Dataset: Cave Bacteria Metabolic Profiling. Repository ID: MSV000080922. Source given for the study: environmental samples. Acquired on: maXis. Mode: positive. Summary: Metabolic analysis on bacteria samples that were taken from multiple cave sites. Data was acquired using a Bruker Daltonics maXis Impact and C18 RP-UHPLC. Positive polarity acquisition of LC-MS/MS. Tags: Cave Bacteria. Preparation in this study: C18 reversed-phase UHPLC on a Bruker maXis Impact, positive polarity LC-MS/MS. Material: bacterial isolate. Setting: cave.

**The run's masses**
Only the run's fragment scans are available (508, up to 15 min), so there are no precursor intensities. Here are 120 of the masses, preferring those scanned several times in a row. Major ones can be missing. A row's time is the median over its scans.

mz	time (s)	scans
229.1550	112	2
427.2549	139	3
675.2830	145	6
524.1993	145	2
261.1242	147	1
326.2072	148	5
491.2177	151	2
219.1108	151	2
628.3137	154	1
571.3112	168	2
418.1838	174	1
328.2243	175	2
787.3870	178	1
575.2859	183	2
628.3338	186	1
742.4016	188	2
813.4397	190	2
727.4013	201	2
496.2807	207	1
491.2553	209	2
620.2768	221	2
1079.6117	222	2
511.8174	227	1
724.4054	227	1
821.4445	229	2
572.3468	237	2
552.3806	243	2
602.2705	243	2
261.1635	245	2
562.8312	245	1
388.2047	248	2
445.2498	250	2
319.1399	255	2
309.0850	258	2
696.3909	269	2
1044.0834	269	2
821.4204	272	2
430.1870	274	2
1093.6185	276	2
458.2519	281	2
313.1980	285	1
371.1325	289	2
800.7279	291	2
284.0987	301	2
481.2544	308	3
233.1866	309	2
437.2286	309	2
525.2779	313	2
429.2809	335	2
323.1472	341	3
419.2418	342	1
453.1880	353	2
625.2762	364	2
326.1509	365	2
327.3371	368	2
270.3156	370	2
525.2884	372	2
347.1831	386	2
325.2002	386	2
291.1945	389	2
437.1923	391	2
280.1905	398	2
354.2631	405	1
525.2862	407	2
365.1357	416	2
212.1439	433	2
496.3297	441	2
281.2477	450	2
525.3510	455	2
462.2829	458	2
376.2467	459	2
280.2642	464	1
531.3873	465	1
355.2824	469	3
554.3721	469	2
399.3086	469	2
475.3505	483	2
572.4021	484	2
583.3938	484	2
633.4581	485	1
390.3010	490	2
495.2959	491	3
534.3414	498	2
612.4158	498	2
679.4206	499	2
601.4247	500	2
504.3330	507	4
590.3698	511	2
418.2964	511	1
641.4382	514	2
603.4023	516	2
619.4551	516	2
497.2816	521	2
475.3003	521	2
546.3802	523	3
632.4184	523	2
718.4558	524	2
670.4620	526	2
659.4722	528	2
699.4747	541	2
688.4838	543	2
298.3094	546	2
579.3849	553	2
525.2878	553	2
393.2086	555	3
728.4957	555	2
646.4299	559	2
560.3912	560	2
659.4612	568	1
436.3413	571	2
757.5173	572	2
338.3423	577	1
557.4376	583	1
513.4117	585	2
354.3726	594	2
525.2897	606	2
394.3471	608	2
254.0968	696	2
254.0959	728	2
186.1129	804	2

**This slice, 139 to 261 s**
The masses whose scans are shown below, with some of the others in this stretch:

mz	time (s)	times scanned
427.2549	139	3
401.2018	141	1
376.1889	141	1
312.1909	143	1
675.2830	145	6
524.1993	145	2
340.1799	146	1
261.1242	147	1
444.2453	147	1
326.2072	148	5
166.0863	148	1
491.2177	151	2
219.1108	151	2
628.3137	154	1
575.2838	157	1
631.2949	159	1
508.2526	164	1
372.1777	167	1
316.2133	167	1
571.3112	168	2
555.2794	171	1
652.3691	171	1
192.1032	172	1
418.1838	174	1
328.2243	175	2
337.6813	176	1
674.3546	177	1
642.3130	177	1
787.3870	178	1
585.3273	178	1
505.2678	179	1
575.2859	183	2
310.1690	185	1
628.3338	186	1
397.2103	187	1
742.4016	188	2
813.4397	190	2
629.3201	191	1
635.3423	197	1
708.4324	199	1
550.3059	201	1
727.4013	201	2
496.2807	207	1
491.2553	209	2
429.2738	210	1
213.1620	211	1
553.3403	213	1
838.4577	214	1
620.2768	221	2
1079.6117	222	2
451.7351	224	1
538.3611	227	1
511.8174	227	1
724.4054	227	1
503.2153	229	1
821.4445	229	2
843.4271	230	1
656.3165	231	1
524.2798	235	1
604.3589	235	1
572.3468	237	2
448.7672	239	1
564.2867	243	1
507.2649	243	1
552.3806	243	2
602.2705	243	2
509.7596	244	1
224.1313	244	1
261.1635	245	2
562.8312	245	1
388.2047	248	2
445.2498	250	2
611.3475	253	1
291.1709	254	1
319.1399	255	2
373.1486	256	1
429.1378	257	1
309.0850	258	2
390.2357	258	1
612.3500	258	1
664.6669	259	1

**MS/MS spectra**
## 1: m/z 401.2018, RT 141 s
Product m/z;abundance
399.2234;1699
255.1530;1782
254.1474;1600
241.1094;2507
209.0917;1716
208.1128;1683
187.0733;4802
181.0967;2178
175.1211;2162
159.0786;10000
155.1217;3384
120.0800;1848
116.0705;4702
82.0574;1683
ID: C17H29N4O7+; most likely C17H28N4O7 as [M+H]+. No structure assigned. This scan alone may not settle the call.

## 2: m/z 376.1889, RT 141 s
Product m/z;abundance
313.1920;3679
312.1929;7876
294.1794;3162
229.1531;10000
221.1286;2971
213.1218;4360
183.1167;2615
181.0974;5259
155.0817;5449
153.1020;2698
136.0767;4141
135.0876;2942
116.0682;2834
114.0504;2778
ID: C19H26N3O5+; most likely C19H25N3O5 as [M+H]+. No structure assigned. This scan alone may not settle the call.
Candidates for C19H25N3O5 [M+H]+, with the chance of each:
0.23 Pro-Tyr-Pro, O=C(NC(Cc1ccc(O)cc1)C(=O)N1CCCC1C(=O)O)C1CCCN1
0.03 Tyr-Pro-Pro, NC(Cc1ccc(O)cc1)C(=O)N1CCCC1C(=O)N1CCCC1C(=O)O
0.74 something else

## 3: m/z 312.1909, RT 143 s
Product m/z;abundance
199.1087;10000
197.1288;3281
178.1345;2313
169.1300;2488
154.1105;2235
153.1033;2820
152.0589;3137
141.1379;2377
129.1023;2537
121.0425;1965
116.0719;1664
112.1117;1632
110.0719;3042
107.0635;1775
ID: Fragments with one fitting formula: 141.1379 C8H17N2+, 116.0719 C5H10NO2+, 112.1117 C7H14N+.

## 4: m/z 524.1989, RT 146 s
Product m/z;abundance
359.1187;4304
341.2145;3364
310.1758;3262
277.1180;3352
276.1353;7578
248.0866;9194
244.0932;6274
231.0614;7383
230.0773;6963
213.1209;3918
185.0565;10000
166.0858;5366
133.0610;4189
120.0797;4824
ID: Assigned ions: 231.0614 C8H11N2O6+, 185.0565 C7H9N2O4+. C22H30N5O10+; most likely C22H29N5O10 as [M+H]+. No structure assigned.

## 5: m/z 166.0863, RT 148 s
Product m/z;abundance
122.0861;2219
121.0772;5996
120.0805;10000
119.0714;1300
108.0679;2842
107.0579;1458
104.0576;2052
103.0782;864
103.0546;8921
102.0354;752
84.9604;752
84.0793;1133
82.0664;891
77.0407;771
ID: Peaks explained: 120.0805 C8H10N+, 103.0546 C8H7+, 84.0793 C5H10N+. C9H12NO2+; most likely C9H11NO2 as [M+H]+. No structure assigned.
Candidates for C9H11NO2 [M+H]+, with the chance of each:
0.28 Phenylalanine, NC(Cc1ccccc1)C(=O)O
0.72 something else

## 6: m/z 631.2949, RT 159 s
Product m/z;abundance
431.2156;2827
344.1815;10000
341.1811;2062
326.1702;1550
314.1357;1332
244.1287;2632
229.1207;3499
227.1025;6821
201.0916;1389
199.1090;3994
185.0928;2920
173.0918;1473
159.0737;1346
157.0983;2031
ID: C26H43N6O12+; most likely C26H42N6O12 as [M+H]+. No structure assigned. Likely class: Polypeptides.

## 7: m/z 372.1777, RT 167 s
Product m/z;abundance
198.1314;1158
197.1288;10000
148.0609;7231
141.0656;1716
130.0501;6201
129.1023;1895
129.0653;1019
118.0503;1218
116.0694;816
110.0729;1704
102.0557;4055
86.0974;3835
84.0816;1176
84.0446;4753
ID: Fragment formulas: 197.1288 C10H17N2O2+, 148.0609 C5H10NO4+. C16H26N3O7+; most likely C16H25N3O7 as [M+H]+. No structure assigned. Likely class: Polypeptides.
Candidates, with the chance of each:
0.15 CC(C)CC(NC(=O)C1CCC(=O)N1)C(=O)NC(CCC(=O)O)C(=O)O as [M+H]+ (in silico)
0.10 Glu-Leu-Glu, CC(C)CC(NC(=O)C(N)CCC(=O)O)C(=O)NC(CCC(=O)O)C(=O)O as [M+H-H2O]+
0.75 something else

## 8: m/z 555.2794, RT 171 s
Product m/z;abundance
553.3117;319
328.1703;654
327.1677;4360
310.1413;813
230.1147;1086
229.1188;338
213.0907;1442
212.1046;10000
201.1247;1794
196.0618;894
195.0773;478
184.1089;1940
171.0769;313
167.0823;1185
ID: C24H39N6O9+; most likely C24H38N6O9 as [M+H]+. No structure assigned. Likely class: Polypeptides.
Candidates for C24H38N6O9 [M+H]+, with the chance of each:
0.07 CCC(C)C(NC(=O)C(N)CC(=O)O)C(=O)N1CCCC1C(=O)NC(CC(N)=O)C(=O)N1CCCC1C(=O)O (in silico)
0.03 CC(C)CC(NC(=O)C(N)CC(=O)O)C(=O)N1CCCC1C(=O)NC(CC(N)=O)C(=O)N1CCCC1C(=O)O (in silico)
0.90 something else

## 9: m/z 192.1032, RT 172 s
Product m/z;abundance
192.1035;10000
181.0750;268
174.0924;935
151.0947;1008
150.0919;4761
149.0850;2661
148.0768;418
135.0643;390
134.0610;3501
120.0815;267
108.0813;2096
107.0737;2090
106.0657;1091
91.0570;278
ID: Peaks explained: 150.0919 C9H12NO+, 134.0610 C8H8NO+. The ion is C11H14NO2+. Likely class: Pyridines and derivatives.

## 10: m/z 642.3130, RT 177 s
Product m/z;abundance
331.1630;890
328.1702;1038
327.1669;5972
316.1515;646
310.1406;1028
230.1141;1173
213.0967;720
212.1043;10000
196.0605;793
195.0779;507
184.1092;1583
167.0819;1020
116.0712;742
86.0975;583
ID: Assigned product ions: 212.1043 C9H14N3O3+, 184.1092 C8H14N3O2+, 167.0819 C8H11N2O2+, 116.0712 C5H10NO2+. The ion is C27H44N7O11+.

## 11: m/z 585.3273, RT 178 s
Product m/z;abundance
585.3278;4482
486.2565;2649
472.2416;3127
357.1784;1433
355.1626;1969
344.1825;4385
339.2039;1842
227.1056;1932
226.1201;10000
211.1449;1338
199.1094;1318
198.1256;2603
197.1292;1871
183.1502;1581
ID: C26H45N6O9+; most likely C26H44N6O9 as [M+H]+. No structure assigned. Likely class: Carboxylic acids and derivatives. This scan alone may not settle the call.

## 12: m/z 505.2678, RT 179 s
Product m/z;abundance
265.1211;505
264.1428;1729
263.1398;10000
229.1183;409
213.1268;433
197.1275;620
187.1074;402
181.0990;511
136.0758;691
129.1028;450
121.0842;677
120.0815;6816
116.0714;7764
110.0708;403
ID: The ion is C25H37N4O7+.

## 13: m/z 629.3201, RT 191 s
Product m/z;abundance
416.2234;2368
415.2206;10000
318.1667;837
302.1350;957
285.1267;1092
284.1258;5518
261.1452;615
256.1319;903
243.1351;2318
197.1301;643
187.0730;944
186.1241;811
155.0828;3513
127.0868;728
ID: C27H45N6O11+; most likely C27H44N6O11 as [M+H]+. No structure assigned.

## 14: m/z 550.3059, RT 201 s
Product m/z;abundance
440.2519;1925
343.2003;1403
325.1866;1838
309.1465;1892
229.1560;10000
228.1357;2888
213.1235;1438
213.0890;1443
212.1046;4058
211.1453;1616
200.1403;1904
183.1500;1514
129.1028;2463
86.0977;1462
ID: Fragments with one fitting formula: 86.0977 C5H12N+.

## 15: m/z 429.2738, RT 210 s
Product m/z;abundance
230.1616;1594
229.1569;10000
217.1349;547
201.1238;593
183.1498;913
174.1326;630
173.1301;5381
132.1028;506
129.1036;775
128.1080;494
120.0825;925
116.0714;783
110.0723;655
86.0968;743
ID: Assigned ions: 173.1301 C8H17N2O2+, 120.0825 C8H10N+. C20H37N4O6+; most likely C20H36N4O6 as [M+H]+. No structure assigned.
Candidates for C20H36N4O6 [M+H]+, with the chance of each:
0.07 CCC(C)C(NC(=O)C1CCCN1C(=O)C(NC(=O)C(N)C(C)O)C(C)C)C(=O)O (in silico)
0.06 CC(C)CC(NC(=O)C1CCCN1C(=O)C(NC(=O)C(N)C(C)O)C(C)C)C(=O)O (in silico)
0.87 something else

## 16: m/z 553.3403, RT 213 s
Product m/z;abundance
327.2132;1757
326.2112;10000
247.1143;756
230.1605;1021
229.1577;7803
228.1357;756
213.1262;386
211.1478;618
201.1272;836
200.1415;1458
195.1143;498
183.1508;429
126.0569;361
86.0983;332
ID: [M+H]+ of C26H44N6O7; a weak lead is CCC(C)C(NC(=O)C(N)CC(N)=O)C(=O)N1CCCC1C(=O)N1CCCC1C(=O)NC(CC(C)C)C(=O)O or something close to it. Likely class: Polypeptides. This scan alone may not settle the call.
Candidates for C26H44N6O7 [M+H]+, with the chance of each:
0.28 CCC(C)C(NC(=O)C(N)CC(N)=O)C(=O)N1CCCC1C(=O)N1CCCC1C(=O)NC(CC(C)C)C(=O)O
0.08 CCC(C)C(NC(=O)C1CCCN1C(=O)C1CCCN1C(=O)C(NC(=O)C(N)CC(N)=O)C(C)CC)C(=O)O (in silico)
0.64 something else

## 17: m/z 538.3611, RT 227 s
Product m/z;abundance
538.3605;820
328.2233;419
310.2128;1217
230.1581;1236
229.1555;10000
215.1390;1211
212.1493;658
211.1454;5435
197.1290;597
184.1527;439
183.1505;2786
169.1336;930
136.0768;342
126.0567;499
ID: C27H48N5O6+; most likely C27H47N5O6 as [M+H]+. No structure assigned. This scan alone may not settle the call.

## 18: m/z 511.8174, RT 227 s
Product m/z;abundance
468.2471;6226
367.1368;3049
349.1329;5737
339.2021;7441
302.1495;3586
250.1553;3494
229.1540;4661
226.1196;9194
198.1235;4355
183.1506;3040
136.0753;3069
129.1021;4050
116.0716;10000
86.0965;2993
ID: Fragments with one fitting formula: 116.0716 C5H10NO2+, 86.0965 C5H12N+. Commonly read as 86.0965 (leucine or isoleucine immonium), though other structures fit.

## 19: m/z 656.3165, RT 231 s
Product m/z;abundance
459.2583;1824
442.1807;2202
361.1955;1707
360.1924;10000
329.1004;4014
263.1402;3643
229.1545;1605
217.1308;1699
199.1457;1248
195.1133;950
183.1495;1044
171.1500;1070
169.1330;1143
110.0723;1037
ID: No confident match or formula.

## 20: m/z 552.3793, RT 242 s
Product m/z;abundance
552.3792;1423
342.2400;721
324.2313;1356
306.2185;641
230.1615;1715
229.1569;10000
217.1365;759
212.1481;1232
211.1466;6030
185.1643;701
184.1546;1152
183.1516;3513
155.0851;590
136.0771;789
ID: C28H50N5O6+; most likely C28H49N5O6 as [M+H]+. No structure assigned.
Candidates for C28H49N5O6 [M+H]+, with the chance of each:
0.11 CC(C)CC(N)C(=O)N1CCCC1C(=O)NC(CC(C)C)C(=O)N1CCCC1C(=O)NC(CC(C)C)C(=O)O
0.04 CCC(C)C(N)C(=O)N1CCCC1C(=O)NC(C(=O)N1CCCC1C(=O)NC(C(=O)O)C(C)CC)C(C)CC (in silico)
0.85 something else

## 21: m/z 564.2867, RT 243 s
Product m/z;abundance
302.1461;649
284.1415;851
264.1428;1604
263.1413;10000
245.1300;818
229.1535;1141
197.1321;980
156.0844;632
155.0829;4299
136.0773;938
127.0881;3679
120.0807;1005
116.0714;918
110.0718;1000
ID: C30H38N5O6+; most likely C30H37N5O6 as [M+H]+. No structure assigned. Likely class: Polypeptides. This scan alone may not settle the call.
Candidates for C30H37N5O6 [M+H]+, with the chance of each:
0.19 NCC(=O)N1CCCC1C(=O)NC(Cc1ccccc1)C(=O)N1CCCC1C(=O)NC(Cc1ccccc1)C(=O)O (in silico)
0.81 something else

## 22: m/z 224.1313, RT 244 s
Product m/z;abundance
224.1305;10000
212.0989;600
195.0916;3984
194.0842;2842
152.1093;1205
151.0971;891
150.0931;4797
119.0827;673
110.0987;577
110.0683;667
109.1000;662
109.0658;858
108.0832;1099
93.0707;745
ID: Fragments with one fitting formula: 93.0707 C7H9+.

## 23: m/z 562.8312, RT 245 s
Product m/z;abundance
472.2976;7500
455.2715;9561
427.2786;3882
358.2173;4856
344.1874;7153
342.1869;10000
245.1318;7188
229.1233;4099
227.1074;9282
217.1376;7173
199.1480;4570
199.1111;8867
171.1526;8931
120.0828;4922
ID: Unassigned.

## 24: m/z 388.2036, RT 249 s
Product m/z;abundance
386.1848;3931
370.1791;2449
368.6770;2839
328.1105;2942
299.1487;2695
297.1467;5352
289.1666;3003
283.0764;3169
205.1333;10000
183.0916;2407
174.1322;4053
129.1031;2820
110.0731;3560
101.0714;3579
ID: Fragments with one fitting formula: 101.0714 C4H9N2O+.

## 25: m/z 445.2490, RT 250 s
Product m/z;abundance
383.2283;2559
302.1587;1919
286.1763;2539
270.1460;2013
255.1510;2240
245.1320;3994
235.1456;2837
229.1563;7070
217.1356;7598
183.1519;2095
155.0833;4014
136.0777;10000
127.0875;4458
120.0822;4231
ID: No confident match or formula.

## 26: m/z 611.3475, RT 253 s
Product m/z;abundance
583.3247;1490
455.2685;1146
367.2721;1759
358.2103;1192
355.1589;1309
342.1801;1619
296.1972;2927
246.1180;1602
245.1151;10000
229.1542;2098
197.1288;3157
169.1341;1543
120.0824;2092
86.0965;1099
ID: Fragments with one fitting formula: 86.0965 C5H12N+.

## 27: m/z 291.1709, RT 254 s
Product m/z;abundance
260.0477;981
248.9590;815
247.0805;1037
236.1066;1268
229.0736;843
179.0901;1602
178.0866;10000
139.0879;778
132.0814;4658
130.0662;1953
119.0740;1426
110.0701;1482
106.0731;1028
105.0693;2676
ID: C16H23N2O3+; most likely C16H22N2O3 as [M+H]+. No structure assigned.

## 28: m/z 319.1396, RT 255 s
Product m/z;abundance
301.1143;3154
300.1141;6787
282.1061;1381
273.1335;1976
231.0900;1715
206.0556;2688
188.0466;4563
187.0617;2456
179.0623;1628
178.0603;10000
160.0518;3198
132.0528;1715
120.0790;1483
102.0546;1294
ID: Mass differences fit CH2O2 to 273.1335. C15H19N4O4+; most likely C15H18N4O4 as [M+H]+. No structure assigned. Likely class: Carboxylic acids and derivatives. This scan alone may not settle the call.

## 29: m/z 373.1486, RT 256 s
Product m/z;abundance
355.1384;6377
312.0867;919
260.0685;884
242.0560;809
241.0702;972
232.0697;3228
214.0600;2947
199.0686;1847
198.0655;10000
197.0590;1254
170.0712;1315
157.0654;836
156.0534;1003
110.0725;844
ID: Mass differences fit H2O to 355.1384, C8H13NO5 to 170.0712. Tentative composition C18H21N4O5+. This scan alone may not settle the call.

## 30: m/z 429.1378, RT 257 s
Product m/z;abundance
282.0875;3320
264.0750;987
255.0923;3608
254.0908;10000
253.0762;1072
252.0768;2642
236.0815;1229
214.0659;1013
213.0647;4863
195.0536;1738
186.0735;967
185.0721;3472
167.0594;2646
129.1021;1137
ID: Peaks explained: 282.0875 C15H12N3O3+, 254.0908 C14H12N3O2+, 213.0647 C12H9N2O2+, 185.0721 C11H9N2O+. C20H21N4O7+; most likely C20H20N4O7 as [M+H]+. No structure assigned. Likely class: Carboxylic acids and derivatives.
Candidates for C20H20N4O7 [M+H]+, with the chance of each:
0.22 O=C(O)CCC(NC(=O)C(CO)NC(=O)c1cc2c(cn1)[nH]c1ccccc12)C(=O)O (in silico)
0.78 something else

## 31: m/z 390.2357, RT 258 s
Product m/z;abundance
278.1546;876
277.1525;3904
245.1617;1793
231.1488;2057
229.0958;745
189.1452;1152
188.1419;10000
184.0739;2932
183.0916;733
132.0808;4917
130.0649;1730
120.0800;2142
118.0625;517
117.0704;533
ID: Assigned ions: 277.1525 C15H21N2O3+, 188.1419 C13H18N+, 132.0808 C9H10N+. Tentative composition C21H32N3O4+.

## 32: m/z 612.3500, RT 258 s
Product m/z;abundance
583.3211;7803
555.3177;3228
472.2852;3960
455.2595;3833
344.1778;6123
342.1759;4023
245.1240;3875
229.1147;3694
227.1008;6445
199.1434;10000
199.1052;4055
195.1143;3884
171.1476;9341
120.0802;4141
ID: Unassigned.

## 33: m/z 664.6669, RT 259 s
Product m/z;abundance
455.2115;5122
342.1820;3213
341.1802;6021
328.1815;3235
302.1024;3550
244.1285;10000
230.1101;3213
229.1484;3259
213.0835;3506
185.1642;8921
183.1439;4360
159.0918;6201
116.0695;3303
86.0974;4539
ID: Fragments with one fitting formula: 116.0695 C5H10NO2+, 86.0974 C5H12N+. Commonly read as 86.0974 (leucine or isoleucine immonium), though other structures fit.

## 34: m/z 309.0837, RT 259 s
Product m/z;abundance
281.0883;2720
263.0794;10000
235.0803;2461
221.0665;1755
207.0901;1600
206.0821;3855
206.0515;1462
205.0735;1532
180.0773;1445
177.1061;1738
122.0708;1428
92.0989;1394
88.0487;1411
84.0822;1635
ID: Mass differences fit CO to 281.0883, CH2O2 to 263.0794. The ion is C17H13N2O4+. This scan alone may not settle the call.

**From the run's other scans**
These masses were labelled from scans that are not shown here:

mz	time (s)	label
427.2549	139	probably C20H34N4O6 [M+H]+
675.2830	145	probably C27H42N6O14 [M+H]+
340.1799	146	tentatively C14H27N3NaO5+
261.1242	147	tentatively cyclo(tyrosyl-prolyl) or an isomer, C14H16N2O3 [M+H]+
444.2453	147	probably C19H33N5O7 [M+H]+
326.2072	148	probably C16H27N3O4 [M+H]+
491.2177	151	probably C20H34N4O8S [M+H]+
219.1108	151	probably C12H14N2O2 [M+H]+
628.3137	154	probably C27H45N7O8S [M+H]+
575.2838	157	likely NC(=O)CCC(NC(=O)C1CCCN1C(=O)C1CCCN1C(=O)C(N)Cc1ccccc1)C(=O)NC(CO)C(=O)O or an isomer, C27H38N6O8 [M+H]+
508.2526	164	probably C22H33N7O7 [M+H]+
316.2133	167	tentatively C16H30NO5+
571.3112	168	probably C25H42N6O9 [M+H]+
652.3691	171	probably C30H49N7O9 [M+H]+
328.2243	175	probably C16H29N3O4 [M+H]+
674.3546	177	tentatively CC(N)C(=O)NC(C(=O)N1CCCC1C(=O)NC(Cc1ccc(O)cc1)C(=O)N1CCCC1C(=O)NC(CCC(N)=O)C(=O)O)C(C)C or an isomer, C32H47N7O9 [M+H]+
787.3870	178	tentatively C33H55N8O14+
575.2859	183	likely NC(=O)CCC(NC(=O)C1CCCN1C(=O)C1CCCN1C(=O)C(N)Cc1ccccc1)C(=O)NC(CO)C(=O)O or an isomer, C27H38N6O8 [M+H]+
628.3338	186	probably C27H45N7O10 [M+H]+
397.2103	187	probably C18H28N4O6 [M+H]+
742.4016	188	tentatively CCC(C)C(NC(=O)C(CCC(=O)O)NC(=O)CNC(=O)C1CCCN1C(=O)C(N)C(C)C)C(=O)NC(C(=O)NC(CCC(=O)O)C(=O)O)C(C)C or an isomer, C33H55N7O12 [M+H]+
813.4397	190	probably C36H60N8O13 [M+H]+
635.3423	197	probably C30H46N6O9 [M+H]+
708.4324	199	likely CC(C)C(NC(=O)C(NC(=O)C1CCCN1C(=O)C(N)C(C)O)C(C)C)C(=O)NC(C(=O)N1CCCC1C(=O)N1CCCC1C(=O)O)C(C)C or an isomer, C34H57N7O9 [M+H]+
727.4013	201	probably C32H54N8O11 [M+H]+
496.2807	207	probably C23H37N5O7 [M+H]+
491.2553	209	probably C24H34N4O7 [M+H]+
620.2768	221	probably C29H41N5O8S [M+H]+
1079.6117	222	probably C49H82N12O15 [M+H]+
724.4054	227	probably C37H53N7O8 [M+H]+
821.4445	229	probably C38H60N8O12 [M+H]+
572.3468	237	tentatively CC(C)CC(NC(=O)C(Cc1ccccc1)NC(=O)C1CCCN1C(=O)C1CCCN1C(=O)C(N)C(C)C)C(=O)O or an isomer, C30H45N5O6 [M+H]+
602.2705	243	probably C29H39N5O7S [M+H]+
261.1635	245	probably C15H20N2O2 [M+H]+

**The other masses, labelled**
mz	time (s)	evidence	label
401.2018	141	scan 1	probably C17H28N4O7 [M+H]+
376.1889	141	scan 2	probably C19H25N3O5 [M+H]+
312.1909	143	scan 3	unlabelled
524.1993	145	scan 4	probably C22H29N5O10 [M+H]+
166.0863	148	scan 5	probably C9H11NO2 [M+H]+
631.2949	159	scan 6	probably C26H42N6O12 [M+H]+
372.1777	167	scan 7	probably C16H25N3O7 [M+H]+
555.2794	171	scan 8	probably C24H38N6O9 [M+H]+
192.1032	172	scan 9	C11H14NO2+
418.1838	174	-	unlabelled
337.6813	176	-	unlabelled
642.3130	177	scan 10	C27H44N7O11+
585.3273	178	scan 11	probably C26H44N6O9 [M+H]+
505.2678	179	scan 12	C25H37N4O7+
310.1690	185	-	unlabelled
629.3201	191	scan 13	probably C27H44N6O11 [M+H]+
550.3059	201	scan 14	unlabelled
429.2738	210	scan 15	probably C20H36N4O6 [M+H]+
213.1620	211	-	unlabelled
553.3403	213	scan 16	tentatively CCC(C)C(NC(=O)C(N)CC(N)=O)C(=O)N1CCCC1C(=O)N1CCCC1C(=O)NC(CC(C)C)C(=O)O or an isomer, C26H44N6O7 [M+H]+
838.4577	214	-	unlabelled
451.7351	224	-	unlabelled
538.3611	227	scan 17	probably C27H47N5O6 [M+H]+
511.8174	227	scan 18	unlabelled
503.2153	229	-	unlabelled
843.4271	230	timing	probably [M+Na]+ of the molecule that gives 821.4445 (C38H60N8O12)
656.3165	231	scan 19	unlabelled
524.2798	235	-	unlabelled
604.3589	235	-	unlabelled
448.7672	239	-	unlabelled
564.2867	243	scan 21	probably C30H37N5O6 [M+H]+
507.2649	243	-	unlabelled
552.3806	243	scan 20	probably C28H49N5O6 [M+H]+
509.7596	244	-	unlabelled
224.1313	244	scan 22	unlabelled
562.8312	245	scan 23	unlabelled
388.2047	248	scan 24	unlabelled
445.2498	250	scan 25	unlabelled
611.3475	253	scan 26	unlabelled
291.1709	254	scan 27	probably C16H22N2O3 [M+H]+
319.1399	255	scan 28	probably C15H18N4O4 [M+H]+
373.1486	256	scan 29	tentatively C18H21N4O5+
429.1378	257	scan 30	probably C20H20N4O7 [M+H]+
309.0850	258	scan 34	probably C17H13N2O4+
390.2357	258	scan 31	tentatively C21H32N3O4+
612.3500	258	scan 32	unlabelled
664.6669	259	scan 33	unlabelled

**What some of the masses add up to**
- At 229 s, 2 masses probably come from one molecule, C38H60N8O12: 821.4445 [M+H]+ and 843.4271 [M+Na]+.